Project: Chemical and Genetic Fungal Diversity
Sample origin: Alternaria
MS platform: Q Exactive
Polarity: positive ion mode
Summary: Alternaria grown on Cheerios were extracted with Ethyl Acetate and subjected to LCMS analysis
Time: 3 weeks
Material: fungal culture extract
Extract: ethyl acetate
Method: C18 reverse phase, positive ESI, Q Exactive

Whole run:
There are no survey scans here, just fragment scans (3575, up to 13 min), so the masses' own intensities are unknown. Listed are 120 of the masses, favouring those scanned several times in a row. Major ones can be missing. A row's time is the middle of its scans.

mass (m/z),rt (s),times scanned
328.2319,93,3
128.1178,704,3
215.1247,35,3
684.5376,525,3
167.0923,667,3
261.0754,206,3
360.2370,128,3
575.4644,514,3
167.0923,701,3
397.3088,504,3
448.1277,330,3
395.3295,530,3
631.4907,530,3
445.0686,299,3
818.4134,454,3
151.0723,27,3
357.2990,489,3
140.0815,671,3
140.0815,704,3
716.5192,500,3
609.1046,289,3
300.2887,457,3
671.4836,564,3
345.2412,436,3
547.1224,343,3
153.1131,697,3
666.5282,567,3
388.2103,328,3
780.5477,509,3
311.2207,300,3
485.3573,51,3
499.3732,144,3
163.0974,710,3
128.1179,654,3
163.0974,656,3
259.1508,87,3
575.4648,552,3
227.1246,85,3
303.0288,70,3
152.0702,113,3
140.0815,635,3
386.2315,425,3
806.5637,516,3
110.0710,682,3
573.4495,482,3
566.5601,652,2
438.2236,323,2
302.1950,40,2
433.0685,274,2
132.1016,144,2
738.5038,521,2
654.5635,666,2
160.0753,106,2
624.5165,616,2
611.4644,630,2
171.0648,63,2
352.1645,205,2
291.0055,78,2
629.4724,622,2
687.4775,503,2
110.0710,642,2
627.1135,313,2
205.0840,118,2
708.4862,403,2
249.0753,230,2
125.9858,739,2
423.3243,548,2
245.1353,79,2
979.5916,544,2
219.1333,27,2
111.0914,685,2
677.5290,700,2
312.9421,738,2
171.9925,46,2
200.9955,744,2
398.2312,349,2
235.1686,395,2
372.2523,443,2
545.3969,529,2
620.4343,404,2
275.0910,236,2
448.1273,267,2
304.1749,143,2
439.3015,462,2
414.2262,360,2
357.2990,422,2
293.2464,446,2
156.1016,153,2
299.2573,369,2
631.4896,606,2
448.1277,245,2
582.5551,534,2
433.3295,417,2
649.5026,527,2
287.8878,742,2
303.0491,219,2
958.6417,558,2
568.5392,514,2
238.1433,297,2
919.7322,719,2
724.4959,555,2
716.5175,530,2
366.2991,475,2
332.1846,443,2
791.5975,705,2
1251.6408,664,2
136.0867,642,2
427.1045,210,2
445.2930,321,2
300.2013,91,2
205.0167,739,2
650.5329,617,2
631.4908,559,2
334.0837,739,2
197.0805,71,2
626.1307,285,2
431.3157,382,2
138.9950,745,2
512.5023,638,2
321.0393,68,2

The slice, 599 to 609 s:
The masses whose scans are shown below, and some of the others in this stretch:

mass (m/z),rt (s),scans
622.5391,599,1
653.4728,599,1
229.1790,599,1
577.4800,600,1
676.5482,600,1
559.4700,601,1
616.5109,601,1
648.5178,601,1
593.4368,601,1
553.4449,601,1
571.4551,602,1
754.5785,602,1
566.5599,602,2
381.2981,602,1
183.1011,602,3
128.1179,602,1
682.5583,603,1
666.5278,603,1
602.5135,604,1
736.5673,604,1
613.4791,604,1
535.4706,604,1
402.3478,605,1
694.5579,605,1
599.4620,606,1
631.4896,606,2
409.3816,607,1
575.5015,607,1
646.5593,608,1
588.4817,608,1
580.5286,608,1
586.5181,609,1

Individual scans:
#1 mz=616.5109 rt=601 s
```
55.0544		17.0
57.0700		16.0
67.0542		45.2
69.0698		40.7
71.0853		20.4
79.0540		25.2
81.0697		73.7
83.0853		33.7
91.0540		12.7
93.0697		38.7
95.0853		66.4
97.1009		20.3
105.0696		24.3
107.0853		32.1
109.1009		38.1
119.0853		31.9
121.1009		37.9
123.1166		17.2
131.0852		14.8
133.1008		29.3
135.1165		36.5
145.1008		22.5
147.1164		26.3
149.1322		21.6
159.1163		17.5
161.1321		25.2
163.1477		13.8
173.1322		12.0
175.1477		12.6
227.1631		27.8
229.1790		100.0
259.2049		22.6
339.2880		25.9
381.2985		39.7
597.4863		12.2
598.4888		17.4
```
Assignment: Candidate ion formulas, none certain: C35H70NO7+ 0.36. By mass alone: 95.0853 C7H11+, 93.0697 C7H9+, 81.0697 C6H9+, 69.0698 C5H9+, 67.0542 C5H7+.

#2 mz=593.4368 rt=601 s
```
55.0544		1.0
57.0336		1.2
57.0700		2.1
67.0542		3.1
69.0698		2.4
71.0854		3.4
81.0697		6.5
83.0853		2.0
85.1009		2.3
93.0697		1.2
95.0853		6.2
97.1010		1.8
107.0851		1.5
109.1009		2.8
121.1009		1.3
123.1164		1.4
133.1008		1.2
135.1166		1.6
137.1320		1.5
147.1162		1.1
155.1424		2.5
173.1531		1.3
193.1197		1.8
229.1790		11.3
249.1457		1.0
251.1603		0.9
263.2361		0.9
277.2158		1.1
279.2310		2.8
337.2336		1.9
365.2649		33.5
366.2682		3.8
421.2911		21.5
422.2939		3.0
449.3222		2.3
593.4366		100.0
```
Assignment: Ion formula probably C33H62NaO7+.

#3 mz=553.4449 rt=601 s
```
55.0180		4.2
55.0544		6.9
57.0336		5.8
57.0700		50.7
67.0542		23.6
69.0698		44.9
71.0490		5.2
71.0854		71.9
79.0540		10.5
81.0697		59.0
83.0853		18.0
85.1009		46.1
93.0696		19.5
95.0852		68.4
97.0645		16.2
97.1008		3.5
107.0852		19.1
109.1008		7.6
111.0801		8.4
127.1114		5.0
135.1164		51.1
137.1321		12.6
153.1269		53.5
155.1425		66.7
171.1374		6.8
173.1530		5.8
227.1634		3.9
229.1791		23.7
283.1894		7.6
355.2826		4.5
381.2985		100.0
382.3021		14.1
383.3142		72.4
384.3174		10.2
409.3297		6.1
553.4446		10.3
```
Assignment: Ion formula C33H61O6+; adduct and structure open. Confidence 0.94. Class: Glycerolipids.

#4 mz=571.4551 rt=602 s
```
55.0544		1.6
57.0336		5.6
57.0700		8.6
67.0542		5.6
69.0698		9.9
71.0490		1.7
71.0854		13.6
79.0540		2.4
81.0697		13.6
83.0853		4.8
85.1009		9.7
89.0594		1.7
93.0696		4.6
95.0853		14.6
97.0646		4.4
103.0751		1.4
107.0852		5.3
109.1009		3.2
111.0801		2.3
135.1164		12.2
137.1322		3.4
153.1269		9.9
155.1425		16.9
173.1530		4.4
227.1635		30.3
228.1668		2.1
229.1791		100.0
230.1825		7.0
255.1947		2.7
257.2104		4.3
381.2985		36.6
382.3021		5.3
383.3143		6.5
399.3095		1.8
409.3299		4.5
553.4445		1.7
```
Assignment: Ion formula probably C33H63O7+.

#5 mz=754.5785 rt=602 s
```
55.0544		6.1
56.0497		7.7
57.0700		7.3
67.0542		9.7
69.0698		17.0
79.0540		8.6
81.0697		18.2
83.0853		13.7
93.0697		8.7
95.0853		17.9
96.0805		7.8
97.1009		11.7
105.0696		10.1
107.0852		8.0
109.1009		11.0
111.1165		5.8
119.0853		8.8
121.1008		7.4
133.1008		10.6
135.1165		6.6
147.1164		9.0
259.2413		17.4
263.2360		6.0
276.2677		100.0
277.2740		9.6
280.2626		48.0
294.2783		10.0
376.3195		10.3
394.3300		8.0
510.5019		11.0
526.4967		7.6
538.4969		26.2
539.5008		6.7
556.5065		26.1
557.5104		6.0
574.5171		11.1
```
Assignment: Likely formula C43H79NO9 ([M+H]+, ion C43H80NO9+). Confidence 0.91.

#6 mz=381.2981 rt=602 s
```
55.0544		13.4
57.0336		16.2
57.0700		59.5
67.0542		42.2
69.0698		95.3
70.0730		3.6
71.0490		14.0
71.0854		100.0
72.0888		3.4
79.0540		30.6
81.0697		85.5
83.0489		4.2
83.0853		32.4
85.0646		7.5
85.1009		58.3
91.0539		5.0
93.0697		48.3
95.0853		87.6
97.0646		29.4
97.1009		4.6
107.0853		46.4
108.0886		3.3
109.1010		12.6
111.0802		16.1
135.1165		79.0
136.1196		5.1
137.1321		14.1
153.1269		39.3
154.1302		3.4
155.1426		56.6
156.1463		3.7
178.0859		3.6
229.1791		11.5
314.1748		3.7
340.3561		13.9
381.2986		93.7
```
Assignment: Ion formula C21H42NaO4+; adduct and structure open. Confidence 0.91.

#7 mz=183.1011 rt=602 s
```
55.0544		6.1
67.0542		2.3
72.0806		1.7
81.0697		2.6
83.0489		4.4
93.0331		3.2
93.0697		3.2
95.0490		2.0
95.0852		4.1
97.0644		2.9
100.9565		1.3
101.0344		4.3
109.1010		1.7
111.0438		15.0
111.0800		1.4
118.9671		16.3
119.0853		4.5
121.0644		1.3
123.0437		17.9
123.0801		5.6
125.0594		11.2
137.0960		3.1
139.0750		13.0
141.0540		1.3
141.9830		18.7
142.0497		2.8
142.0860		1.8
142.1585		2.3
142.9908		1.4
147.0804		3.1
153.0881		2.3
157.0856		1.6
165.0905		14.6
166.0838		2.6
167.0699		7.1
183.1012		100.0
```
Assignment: Likely formula C10H14O3 ([M+H]+, ion C10H15O3+). Confidence 0.83.

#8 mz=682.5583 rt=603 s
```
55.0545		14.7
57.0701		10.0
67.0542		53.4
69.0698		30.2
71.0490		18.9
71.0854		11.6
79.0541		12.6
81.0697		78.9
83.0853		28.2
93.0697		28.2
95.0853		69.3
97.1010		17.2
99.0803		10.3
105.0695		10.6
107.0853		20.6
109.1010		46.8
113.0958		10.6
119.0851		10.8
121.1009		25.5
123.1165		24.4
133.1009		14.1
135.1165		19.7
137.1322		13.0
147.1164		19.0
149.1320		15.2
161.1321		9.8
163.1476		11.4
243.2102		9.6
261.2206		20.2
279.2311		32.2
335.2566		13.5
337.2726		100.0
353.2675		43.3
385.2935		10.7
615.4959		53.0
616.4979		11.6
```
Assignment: Likely formula C40H72O7 ([M+NH4]+, ion C40H76NO7+). Confidence 0.98.

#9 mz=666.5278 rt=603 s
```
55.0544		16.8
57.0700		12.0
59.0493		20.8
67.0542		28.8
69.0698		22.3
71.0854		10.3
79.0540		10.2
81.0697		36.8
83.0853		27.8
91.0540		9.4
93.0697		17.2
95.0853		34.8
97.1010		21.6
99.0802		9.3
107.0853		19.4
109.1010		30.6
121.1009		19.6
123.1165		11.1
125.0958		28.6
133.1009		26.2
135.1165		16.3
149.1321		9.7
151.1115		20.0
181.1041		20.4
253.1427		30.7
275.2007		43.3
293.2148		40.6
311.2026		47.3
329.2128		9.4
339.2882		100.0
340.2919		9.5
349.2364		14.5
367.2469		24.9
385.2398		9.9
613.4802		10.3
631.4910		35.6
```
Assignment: Ion formula probably C39H72NO7+. This ion alone may not settle the call. Confidence 0.77.

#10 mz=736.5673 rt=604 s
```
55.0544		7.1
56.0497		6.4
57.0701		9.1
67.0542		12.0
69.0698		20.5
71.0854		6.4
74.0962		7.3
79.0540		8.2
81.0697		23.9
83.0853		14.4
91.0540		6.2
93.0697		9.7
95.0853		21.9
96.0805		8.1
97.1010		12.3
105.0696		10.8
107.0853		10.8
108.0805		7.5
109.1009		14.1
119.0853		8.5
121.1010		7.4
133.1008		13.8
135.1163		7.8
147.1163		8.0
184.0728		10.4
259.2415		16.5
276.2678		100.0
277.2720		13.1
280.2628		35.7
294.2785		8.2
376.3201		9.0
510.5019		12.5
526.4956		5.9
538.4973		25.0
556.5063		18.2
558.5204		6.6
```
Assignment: Elutes with scan 5, and the two masses fit one molecule, C43H79NO9, as [M+H]+ there and [M+H-H2O]+ here. The ion is then C43H78NO8+.

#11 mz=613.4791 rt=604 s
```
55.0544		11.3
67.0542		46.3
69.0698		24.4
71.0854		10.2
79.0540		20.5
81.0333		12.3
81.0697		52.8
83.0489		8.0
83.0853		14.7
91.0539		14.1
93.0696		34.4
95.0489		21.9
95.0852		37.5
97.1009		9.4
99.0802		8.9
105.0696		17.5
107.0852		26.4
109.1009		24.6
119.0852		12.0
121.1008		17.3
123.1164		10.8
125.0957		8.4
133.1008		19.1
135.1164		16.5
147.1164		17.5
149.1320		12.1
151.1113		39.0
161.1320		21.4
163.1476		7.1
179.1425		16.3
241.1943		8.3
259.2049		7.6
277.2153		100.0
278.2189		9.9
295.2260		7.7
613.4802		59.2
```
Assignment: Ion formula probably C39H65O5+. This ion alone may not settle the call. Confidence 0.85.

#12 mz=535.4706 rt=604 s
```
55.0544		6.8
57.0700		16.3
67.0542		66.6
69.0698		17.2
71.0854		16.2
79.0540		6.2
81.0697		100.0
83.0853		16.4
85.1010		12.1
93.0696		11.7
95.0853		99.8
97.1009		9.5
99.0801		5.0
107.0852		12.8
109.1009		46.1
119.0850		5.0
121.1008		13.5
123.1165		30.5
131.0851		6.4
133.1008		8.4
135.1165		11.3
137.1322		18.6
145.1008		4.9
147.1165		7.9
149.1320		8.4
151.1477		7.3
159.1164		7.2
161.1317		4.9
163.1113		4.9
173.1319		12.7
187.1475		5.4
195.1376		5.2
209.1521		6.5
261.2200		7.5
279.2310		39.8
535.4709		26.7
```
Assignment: Ion formula C34H63O4+; adduct and structure open. Confidence 0.92.

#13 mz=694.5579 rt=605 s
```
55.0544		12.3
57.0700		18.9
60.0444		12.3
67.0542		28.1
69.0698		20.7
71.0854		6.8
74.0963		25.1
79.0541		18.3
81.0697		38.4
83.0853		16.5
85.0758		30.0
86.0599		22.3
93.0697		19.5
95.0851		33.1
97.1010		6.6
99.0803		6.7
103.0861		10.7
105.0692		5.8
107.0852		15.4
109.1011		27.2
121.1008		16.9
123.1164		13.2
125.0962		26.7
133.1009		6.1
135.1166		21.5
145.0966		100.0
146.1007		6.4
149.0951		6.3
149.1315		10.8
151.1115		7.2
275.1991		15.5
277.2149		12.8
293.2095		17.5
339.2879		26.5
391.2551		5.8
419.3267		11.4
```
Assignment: Ion formula probably C39H77NNaO7+. This ion alone may not settle the call. Confidence 0.61.

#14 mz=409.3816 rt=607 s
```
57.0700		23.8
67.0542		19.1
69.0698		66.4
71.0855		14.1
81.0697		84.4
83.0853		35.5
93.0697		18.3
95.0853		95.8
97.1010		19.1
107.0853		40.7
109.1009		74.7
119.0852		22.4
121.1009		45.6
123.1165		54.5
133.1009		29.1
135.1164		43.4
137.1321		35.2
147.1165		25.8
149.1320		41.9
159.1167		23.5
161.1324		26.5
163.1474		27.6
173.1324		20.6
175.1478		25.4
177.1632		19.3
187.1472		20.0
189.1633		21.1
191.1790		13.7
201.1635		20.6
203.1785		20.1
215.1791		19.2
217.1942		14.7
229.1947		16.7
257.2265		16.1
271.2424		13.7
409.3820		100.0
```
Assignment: Ion formula C30H49+; adduct and structure open. Confidence 1.00.

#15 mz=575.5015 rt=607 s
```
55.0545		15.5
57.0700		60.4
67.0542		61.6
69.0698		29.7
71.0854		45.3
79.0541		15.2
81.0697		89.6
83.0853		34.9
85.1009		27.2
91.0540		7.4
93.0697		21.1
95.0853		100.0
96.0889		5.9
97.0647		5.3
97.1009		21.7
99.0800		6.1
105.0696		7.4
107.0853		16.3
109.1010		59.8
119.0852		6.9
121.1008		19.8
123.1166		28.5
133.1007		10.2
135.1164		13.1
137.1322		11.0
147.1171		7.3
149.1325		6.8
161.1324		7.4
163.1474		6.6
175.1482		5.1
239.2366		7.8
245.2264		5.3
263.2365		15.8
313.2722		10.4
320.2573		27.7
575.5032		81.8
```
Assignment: Ion formula C37H67O4+; adduct and structure open. Confidence 1.00. Class: Glycerolipids.

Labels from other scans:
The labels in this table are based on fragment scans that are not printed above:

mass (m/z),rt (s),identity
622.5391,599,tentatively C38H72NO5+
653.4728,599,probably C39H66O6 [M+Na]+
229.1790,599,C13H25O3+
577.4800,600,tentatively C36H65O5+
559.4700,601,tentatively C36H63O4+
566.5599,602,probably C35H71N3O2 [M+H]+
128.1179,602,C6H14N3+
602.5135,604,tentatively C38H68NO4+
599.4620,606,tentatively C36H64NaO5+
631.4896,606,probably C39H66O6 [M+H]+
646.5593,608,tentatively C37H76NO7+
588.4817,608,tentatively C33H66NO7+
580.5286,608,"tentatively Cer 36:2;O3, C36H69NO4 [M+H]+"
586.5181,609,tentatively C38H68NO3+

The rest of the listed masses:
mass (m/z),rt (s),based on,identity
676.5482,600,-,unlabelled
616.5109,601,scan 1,unlabelled
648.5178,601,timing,probably [M+NH4]+ of the molecule that gives 653.4728 (C39H66O6)
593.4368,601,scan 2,tentatively C33H62NaO7+
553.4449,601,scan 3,C33H61O6+
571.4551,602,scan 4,tentatively C33H63O7+
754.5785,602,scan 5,probably C43H79NO9 [M+H]+
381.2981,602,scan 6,C21H42NaO4+
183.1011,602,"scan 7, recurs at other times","probably C10H14O3 [M+H]+ (perhaps background, or a peak's tail)"
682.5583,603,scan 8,probably C40H72O7 [M+NH4]+
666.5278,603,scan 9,tentatively C39H72NO7+
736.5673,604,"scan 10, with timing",probably [M+H-H2O]+ of the molecule that gives 754.5785 (C43H79NO9)
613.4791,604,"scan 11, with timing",probably [M+H-H2O]+ of the molecule that gives 631.4896 (C39H66O6)
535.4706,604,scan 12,C34H63O4+
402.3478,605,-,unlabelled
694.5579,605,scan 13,tentatively C39H77NNaO7+
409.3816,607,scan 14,C30H49+
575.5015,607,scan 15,C37H67O4+

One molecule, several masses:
- At 599 s, 2 masses probably come from one molecule, C39H66O6: 653.4728 [M+Na]+ and 648.5178 [M+NH4]+.
- At 602 s, 2 masses probably come from one molecule, C43H79NO9: 754.5785 [M+H]+ and 736.5673 [M+H-H2O]+.
- At 606 s, 2 masses probably come from one molecule, C39H66O6: 631.4896 [M+H]+ and 613.4791 [M+H-H2O]+.